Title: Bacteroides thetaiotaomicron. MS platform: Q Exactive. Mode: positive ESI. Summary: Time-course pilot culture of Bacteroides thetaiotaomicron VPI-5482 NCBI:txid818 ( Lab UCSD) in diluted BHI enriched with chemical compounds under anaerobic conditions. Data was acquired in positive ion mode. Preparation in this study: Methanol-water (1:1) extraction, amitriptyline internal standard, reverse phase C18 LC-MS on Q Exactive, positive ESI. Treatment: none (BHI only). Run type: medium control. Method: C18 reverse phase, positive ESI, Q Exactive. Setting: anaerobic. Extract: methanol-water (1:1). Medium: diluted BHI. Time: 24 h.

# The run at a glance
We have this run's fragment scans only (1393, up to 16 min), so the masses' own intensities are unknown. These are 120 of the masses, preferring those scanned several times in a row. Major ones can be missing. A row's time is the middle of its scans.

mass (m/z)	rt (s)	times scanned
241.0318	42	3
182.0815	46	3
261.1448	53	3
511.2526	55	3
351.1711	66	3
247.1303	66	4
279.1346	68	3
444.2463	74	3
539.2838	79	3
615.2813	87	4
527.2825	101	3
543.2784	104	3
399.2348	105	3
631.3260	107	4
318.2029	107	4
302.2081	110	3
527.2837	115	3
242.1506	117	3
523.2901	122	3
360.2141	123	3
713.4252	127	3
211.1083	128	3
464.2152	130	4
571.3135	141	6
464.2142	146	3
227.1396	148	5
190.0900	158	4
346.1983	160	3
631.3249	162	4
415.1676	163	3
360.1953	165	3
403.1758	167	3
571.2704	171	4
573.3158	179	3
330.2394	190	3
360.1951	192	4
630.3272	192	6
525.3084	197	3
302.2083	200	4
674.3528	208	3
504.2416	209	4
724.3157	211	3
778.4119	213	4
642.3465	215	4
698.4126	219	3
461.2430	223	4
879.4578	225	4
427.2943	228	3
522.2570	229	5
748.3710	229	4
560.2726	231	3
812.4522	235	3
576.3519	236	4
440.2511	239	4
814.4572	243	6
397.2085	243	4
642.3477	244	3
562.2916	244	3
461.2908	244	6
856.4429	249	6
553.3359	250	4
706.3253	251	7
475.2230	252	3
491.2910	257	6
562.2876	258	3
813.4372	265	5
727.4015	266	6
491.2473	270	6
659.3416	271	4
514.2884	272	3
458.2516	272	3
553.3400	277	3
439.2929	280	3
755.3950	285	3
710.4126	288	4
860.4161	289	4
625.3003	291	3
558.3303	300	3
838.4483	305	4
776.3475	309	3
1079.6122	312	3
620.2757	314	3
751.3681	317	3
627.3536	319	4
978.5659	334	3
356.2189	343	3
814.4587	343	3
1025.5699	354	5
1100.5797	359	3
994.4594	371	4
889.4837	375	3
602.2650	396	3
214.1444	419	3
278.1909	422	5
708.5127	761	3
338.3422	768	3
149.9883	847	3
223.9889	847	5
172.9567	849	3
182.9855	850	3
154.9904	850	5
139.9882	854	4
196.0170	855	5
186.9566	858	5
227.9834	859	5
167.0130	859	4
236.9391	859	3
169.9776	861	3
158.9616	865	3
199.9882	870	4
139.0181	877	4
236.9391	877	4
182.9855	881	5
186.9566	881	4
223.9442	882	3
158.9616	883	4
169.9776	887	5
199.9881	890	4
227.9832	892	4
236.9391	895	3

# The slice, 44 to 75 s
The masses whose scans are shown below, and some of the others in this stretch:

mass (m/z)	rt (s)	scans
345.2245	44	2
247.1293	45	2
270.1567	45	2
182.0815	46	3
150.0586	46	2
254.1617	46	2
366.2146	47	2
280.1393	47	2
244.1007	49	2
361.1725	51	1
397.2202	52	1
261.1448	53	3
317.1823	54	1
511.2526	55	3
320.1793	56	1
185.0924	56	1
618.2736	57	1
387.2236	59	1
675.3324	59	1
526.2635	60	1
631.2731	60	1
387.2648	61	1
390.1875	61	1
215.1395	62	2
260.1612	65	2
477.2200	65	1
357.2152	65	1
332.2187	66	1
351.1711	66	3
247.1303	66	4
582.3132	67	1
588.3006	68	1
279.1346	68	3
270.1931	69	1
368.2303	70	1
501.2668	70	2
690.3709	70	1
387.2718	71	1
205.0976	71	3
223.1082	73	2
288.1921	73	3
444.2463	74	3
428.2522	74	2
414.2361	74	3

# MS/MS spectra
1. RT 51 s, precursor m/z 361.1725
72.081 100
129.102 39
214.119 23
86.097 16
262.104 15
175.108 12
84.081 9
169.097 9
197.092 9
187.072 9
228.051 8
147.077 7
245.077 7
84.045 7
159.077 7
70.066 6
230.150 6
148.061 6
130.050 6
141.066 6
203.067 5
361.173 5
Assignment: Tentatively Val-Asn-Glu, CC(C)C(N)C(=O)NC(CC(N)=O)C(=O)NC(CCC(=O)O)C(=O)O or a related isomer (C14H24N4O7, [M+H]+). Estimated probability 0.61.
Peaks: 70.066 = C4H8N+; 72.081 = C4H10N+; 84.045 = C4H6NO+; 84.081 = C5H10N+; 86.097 = C5H12N+; 129.102 = C6H13N2O+; 130.050 = C5H8NO3+; 141.066 = C6H9N2O2+; 147.077 = C5H11N2O3+; 148.061 = C5H10NO4+; 159.077 = C6H11N2O3+; 169.097 = C8H13N2O2+; 175.108 = C7H15N2O3+; 187.072 = C7H11N2O4+; 197.092 = C9H13N2O3+; 203.067 = C7H11N2O5+; 214.119 = C9H16N3O3+; 228.051 = C9H10NO6+; 230.150 = C10H20N3O3+; 245.077 = C9H13N2O6+; 262.104 = C9H16N3O6+ loss of C5H9NO; 361.173 = C14H25N4O7+ (precursor)

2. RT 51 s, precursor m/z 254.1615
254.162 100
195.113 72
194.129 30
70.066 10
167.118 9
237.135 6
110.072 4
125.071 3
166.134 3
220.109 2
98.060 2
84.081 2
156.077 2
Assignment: Tentatively Verpacamide A, NC(N)=NCCCC1NC(=O)C2CCCN2C1=O or a related isomer (C11H19N5O2, [M+H]+). Estimated probability 0.60.
Peaks: 70.066 = C4H8N+; 110.072 = C5H8N3+; 167.118 = C9H15N2O+ loss of C2H5N3O; 194.129 = C10H16N3O+ loss of CH4N2O; 195.113 = C10H15N2O2+ loss of CH5N3; 237.135 = C11H17N4O2+ loss of NH3; 254.162 = C11H20N5O2+ (precursor)

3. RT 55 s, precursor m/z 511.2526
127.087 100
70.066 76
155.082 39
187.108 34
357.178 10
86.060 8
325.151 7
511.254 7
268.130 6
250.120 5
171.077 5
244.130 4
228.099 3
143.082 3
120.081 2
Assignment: Tentatively CC(NC(=O)C1CCCN1C(=O)CNC(=O)C1CC(O)CN1C(=O)C1CCCN1C(=O)CN)C(=O)O or a related isomer (C22H34N6O8, [M+H]+). Estimated probability 0.65.
Peaks: 70.066 = C4H8N+; 86.060 = C4H8NO+; 127.087 = C6H11N2O+; 155.082 = C7H11N2O2+; 171.077 = C7H11N2O3+; 187.108 = C8H15N2O3+; 244.130 = C10H18N3O4+; 250.120 = C12H16N3O3+; 268.130 = C12H18N3O4+; 325.151 = C14H21N4O5+; 357.178 = C15H25N4O6+; 511.254 = C22H35N6O8+ (precursor)

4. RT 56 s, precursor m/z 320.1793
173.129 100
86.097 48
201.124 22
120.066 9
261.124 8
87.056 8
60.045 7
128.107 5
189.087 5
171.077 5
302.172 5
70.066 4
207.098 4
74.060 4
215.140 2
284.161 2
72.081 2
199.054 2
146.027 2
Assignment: Fragments with one fitting formula: 128.107 C7H14NO+, 120.066 C4H10NO3+, 87.056 C3H7N2O+, 86.097 C5H12N+, 60.045 C2H6NO+.

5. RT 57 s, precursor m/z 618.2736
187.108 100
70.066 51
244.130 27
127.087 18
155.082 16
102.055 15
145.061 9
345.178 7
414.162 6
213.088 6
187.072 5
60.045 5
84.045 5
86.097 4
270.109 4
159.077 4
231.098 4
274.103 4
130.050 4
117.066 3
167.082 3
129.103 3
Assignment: Best ion formula, uncertain: C24H40N7O12+. Estimated probability 0.61.
Peaks: 60.045 = C2H6NO+; 70.066 = C4H8N+; 84.045 = C4H6NO+; 86.097 = C5H12N+; 102.055 = C4H8NO2+; 127.087 = C6H11N2O+; 145.061 = C5H9N2O3+; 155.082 = C7H11N2O2+; 187.108 = C8H15N2O3+; 213.088 = C9H13N2O4+; 244.130 = C10H18N3O4+; 270.109 = C11H16N3O5+; 345.178 = C14H25N4O6+

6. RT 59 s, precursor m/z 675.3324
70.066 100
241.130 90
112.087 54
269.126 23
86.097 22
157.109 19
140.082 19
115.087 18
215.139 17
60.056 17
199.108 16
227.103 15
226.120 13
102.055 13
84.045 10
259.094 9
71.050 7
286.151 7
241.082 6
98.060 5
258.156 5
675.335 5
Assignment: Tentatively CC(C)CC(NC(=O)C(CCC(=O)O)NC(=O)C(N)CCCN=C(N)N)C(=O)NC(CCC(=O)O)C(=O)NC(CCC(=O)O)C(=O)O or a related isomer (C27H46N8O12, [M+H]+). Estimated probability 0.50.
Peaks: 70.066 = C4H8N+; 71.050 = C4H7O+; 84.045 = C4H6NO+; 86.097 = C5H12N+; 98.060 = C5H8NO+; 102.055 = C4H8NO2+; 112.087 = C5H10N3+; 115.087 = C5H11N2O+; 140.082 = C6H10N3O+; 157.109 = C6H13N4O+; 199.108 = C9H15N2O3+; 215.139 = C10H19N2O3+; 226.120 = C10H16N3O3+; 227.103 = C10H15N2O4+; 241.082 = C10H13N2O5+; 241.130 = C10H17N4O3+; 258.156 = C10H20N5O3+; 286.151 = C11H20N5O4+; 675.335 = C27H47N8O12+ (precursor)

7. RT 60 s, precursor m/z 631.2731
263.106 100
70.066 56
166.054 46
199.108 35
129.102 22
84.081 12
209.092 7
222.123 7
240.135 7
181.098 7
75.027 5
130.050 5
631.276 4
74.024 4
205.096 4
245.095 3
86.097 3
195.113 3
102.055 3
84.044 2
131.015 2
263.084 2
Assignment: Fragments with one fitting formula: 129.102 C6H13N2O+, 84.081 C5H10N+, 70.066 C4H8N+.

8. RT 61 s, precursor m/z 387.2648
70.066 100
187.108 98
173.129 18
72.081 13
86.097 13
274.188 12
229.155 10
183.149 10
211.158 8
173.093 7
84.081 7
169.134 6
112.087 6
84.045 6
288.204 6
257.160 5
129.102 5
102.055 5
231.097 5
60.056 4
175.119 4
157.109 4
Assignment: Best ion formula, uncertain: C23H35N2O3+. Estimated probability 0.59.
Peaks: 70.066 = C4H8N+; 72.081 = C4H10N+; 84.045 = C4H6NO+; 84.081 = C5H10N+; 86.097 = C5H12N+; 102.055 = C4H8NO2+; 129.102 = C6H13N2O+; 169.134 = C9H17N2O+; 173.093 = C7H13N2O3+; 173.129 = C8H17N2O2+; 183.149 = C10H19N2O+; 187.108 = C8H15N2O3+; 229.155 = C11H21N2O3+

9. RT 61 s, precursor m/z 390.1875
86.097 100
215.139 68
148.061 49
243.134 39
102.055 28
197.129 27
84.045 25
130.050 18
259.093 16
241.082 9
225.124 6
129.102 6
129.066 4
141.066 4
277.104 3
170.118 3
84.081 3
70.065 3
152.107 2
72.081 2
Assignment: Tentatively Leu-Glu-Glu, CC(C)CC(N)C(=O)NC(CCC(=O)O)C(=O)NC(CCC(=O)O)C(=O)O or a related isomer (C16H27N3O8, [M+H]+). Estimated probability 0.52. Class: Polypeptides.
Peaks: 84.045 = C4H6NO+; 86.097 = C5H12N+; 102.055 = C4H8NO2+; 129.066 = C5H9N2O2+; 129.102 = C6H13N2O+; 130.050 = C5H8NO3+; 148.061 = C5H10NO4+; 197.129 = C10H17N2O2+; 215.139 = C10H19N2O3+; 225.124 = C11H17N2O3+; 241.082 = C10H13N2O5+; 243.134 = C11H19N2O4+; 259.093 = C10H15N2O6+
Chance of each structure for C16H27N3O8 [M+H]+: Leu-Glu-Glu, CC(C)CC(N)C(=O)NC(CCC(=O)O)C(=O)NC(CCC(=O)O)C(=O)O, p=40%; Ile-Glu-Glu, CCC(C)C(N)C(=O)NC(CCC(=O)O)C(=O)NC(CCC(=O)O)C(=O)O, p=6%; not listed, p=54%

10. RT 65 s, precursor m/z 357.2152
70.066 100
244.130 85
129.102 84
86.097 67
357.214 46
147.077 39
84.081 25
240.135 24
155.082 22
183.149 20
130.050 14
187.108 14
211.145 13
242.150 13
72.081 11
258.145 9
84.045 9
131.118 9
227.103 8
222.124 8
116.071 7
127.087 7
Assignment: C16H29N4O5+; most likely C16H28N4O5 as [M+H]+. No structure assigned. Estimated probability 1.00.
Peaks: 70.066 = C4H8N+; 72.081 = C4H10N+; 84.045 = C4H6NO+; 84.081 = C5H10N+; 86.097 = C5H12N+; 116.071 = C5H10NO2+; 127.087 = C6H11N2O+; 129.102 = C6H13N2O+; 130.050 = C5H8NO3+; 131.118 = C6H15N2O+; 147.077 = C5H11N2O3+; 155.082 = C7H11N2O2+; 183.149 = C10H19N2O+; 187.108 = C8H15N2O3+; 211.145 = C11H19N2O2+; 222.124 = C11H16N3O2+; 227.103 = C10H15N2O4+; 240.135 = C11H18N3O3+; 242.150 = C11H20N3O3+; 244.130 = C10H18N3O4+; 258.145 = C11H20N3O4+ loss of C5H9NO; 357.214 = C16H29N4O5+ (precursor)
Chance of each structure for C16H28N4O5 [M+H]+: Leu-Pro-Gln, CC(C)CC(N)C(=O)N1CCCC1C(=O)NC(CCC(N)=O)C(=O)O, p=15%; Ile-Pro-Gln, CCC(C)C(N)C(=O)N1CCCC1C(=O)NC(CCC(N)=O)C(=O)O, p=12%; not listed, p=73%

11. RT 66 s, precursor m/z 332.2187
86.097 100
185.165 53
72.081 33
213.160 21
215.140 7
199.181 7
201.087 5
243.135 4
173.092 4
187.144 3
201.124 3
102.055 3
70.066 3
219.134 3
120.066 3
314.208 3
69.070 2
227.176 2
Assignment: C15H30N3O5+; most likely C15H29N3O5 as [M+H]+. No structure assigned. Estimated probability 0.98. Class: Polypeptides.
Peaks: 72.081 = C4H10N+; 86.097 = C5H12N+; 185.165 = C10H21N2O+; 199.181 = C11H23N2O+; 201.087 = C8H13N2O4+; 213.160 = C11H21N2O2+; 215.140 = C10H19N2O3+
Chance of each structure for C15H29N3O5 [M+H]+: Ile-Ile-Ser, CCC(C)C(N)C(=O)NC(C(=O)NC(CO)C(=O)O)C(C)CC, p=9%; Ile-Leu-Ser, CCC(C)C(N)C(=O)NC(CC(C)C)C(=O)NC(CO)C(=O)O, p=8%; Leu-Ile-Ser, CCC(C)C(NC(=O)C(N)CC(C)C)C(=O)NC(CO)C(=O)O, p=7%; Leu-Leu-Ser, CC(C)CC(N)C(=O)NC(CC(C)C)C(=O)NC(CO)C(=O)O, p=5%; not listed, p=71%

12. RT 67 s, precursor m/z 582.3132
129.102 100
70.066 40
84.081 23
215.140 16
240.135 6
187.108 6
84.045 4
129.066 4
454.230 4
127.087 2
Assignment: Fragments with one fitting formula: 129.102 C6H13N2O+, 84.081 C5H10N+, 70.066 C4H8N+.

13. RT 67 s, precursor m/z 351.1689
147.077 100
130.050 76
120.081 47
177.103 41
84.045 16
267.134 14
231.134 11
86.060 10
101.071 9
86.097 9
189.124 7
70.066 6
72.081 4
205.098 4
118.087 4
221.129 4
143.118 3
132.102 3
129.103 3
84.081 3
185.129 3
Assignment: Fragments with one fitting formula: 147.077 C5H11N2O3+, 130.050 C5H8NO3+, 120.081 C8H10N+, 101.071 C4H9N2O+, 86.097 C5H12N+, 86.060 C4H8NO+, 84.045 C4H6NO+, 70.066 C4H8N+. Formula candidates: C14H28N2O6P+ 0.12.

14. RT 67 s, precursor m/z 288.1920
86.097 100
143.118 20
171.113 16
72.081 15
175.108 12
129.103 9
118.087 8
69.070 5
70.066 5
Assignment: Tentatively Ile-Gly-Val, CCC(C)C(N)C(=O)NCC(=O)NC(C(=O)O)C(C)C or a related isomer (C13H25N3O4, [M+H]+). Estimated probability 0.57.
Peaks: 69.070 = C5H9+; 70.066 = C4H8N+; 72.081 = C4H10N+; 86.097 = C5H12N+; 118.087 = C5H12NO2+; 129.103 = C6H13N2O+; 143.118 = C7H15N2O+; 171.113 = C8H15N2O2+; 175.108 = C7H15N2O3+

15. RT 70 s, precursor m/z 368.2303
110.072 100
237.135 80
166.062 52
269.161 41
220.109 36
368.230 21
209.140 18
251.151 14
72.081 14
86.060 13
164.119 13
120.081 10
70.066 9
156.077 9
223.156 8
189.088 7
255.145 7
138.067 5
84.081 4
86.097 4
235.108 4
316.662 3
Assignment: Tentatively CC(C)CC(NC(=O)C(Cc1cnc[nH]1)NC(=O)C(N)C(C)C)C(=O)O or a related isomer (C17H29N5O4, [M+H]+). Estimated probability 0.52.
Peaks: 70.066 = C4H8N+; 72.081 = C4H10N+; 86.060 = C4H8NO+; 110.072 = C5H8N3+; 120.081 = C8H10N+; 138.067 = C6H8N3O+; 156.077 = C6H10N3O2+; 164.119 = C9H14N3+; 166.062 = C7H8N3O2+; 189.088 = C7H13N2O4+; 209.140 = C10H17N4O+; 220.109 = C11H14N3O2+; 223.156 = C11H19N4O+; 237.135 = C11H17N4O2+; 251.151 = C12H19N4O2+; 255.145 = C11H19N4O3+; 269.161 = C12H21N4O3+ loss of C5H9NO; 368.230 = C17H30N5O4+ (precursor)
Chance of each structure for C17H29N5O4 [M+H]+: CCC(C)C(NC(=O)C(Cc1cnc[nH]1)NC(=O)C(N)C(C)C)C(=O)O, p=12%; CC(C)CC(NC(=O)C(Cc1cnc[nH]1)NC(=O)C(N)C(C)C)C(=O)O, p=12%; not listed, p=76%

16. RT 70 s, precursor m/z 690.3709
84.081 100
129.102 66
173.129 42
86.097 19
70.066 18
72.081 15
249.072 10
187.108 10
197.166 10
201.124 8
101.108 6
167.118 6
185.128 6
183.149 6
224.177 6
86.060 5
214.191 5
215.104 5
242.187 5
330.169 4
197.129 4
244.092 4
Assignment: Best ion formula, uncertain: C29H52N7O12+. Estimated probability 0.69.
Peaks: 70.066 = C4H8N+; 72.081 = C4H10N+; 84.081 = C5H10N+; 86.060 = C4H8NO+; 86.097 = C5H12N+; 101.108 = C5H13N2+; 129.102 = C6H13N2O+; 167.118 = C9H15N2O+; 173.129 = C8H17N2O2+; 183.149 = C10H19N2O+; 185.128 = C9H17N2O2+; 187.108 = C8H15N2O3+; 197.129 = C10H17N2O2+; 197.166 = C11H21N2O+; 201.124 = C9H17N2O3+; 214.191 = C11H24N3O+; 224.177 = C12H22N3O+; 242.187 = C12H24N3O2+; 249.072 = C8H13N2O7+

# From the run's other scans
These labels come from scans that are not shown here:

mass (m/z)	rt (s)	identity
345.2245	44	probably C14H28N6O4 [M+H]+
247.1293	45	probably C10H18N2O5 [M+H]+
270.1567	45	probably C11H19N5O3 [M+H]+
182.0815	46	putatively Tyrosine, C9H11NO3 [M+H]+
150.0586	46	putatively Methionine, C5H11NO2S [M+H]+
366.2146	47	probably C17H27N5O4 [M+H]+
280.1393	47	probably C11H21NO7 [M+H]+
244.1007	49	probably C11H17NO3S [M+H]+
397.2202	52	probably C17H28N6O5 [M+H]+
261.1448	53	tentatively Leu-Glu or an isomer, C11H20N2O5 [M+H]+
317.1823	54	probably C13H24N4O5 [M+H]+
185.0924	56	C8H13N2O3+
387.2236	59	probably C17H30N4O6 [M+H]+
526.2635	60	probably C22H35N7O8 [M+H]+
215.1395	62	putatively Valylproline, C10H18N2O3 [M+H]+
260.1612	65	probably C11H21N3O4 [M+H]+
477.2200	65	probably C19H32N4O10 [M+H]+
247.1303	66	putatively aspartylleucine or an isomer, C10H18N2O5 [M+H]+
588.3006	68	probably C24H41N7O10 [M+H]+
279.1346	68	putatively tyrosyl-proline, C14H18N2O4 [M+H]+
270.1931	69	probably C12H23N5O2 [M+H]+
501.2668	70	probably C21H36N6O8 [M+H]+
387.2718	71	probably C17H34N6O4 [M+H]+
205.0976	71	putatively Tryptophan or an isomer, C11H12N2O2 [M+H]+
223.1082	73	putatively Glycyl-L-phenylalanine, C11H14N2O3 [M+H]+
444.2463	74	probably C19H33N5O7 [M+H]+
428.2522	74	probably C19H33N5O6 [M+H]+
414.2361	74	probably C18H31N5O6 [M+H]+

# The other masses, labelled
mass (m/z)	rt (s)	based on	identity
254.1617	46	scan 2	tentatively Verpacamide A or an isomer, C11H19N5O2 [M+H]+
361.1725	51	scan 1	tentatively Val-Asn-Glu or an isomer, C14H24N4O7 [M+H]+
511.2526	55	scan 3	tentatively CC(NC(=O)C1CCCN1C(=O)CNC(=O)C1CC(O)CN1C(=O)C1CCCN1C(=O)CN)C(=O)O or an isomer, C22H34N6O8 [M+H]+
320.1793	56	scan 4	unknown
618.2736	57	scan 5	tentatively C24H40N7O12+
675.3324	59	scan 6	tentatively CC(C)CC(NC(=O)C(CCC(=O)O)NC(=O)C(N)CCCN=C(N)N)C(=O)NC(CCC(=O)O)C(=O)NC(CCC(=O)O)C(=O)O or an isomer, C27H46N8O12 [M+H]+
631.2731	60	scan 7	unknown
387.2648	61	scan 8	tentatively C23H35N2O3+
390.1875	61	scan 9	tentatively Leu-Glu-Glu or an isomer, C16H27N3O8 [M+H]+
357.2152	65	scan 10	probably C16H28N4O5 [M+H]+
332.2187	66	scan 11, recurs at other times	probably C15H29N3O5 [M+H]+ (perhaps background, or a peak's tail)
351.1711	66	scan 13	unknown
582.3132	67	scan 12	unknown
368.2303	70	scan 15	tentatively CC(C)CC(NC(=O)C(Cc1cnc[nH]1)NC(=O)C(N)C(C)C)C(=O)O or an isomer, C17H29N5O4 [M+H]+
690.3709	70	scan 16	tentatively C29H52N7O12+
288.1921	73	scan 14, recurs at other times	tentatively Ile-Gly-Val or an isomer, C13H25N3O4 [M+H]+ (perhaps background, or a peak's tail)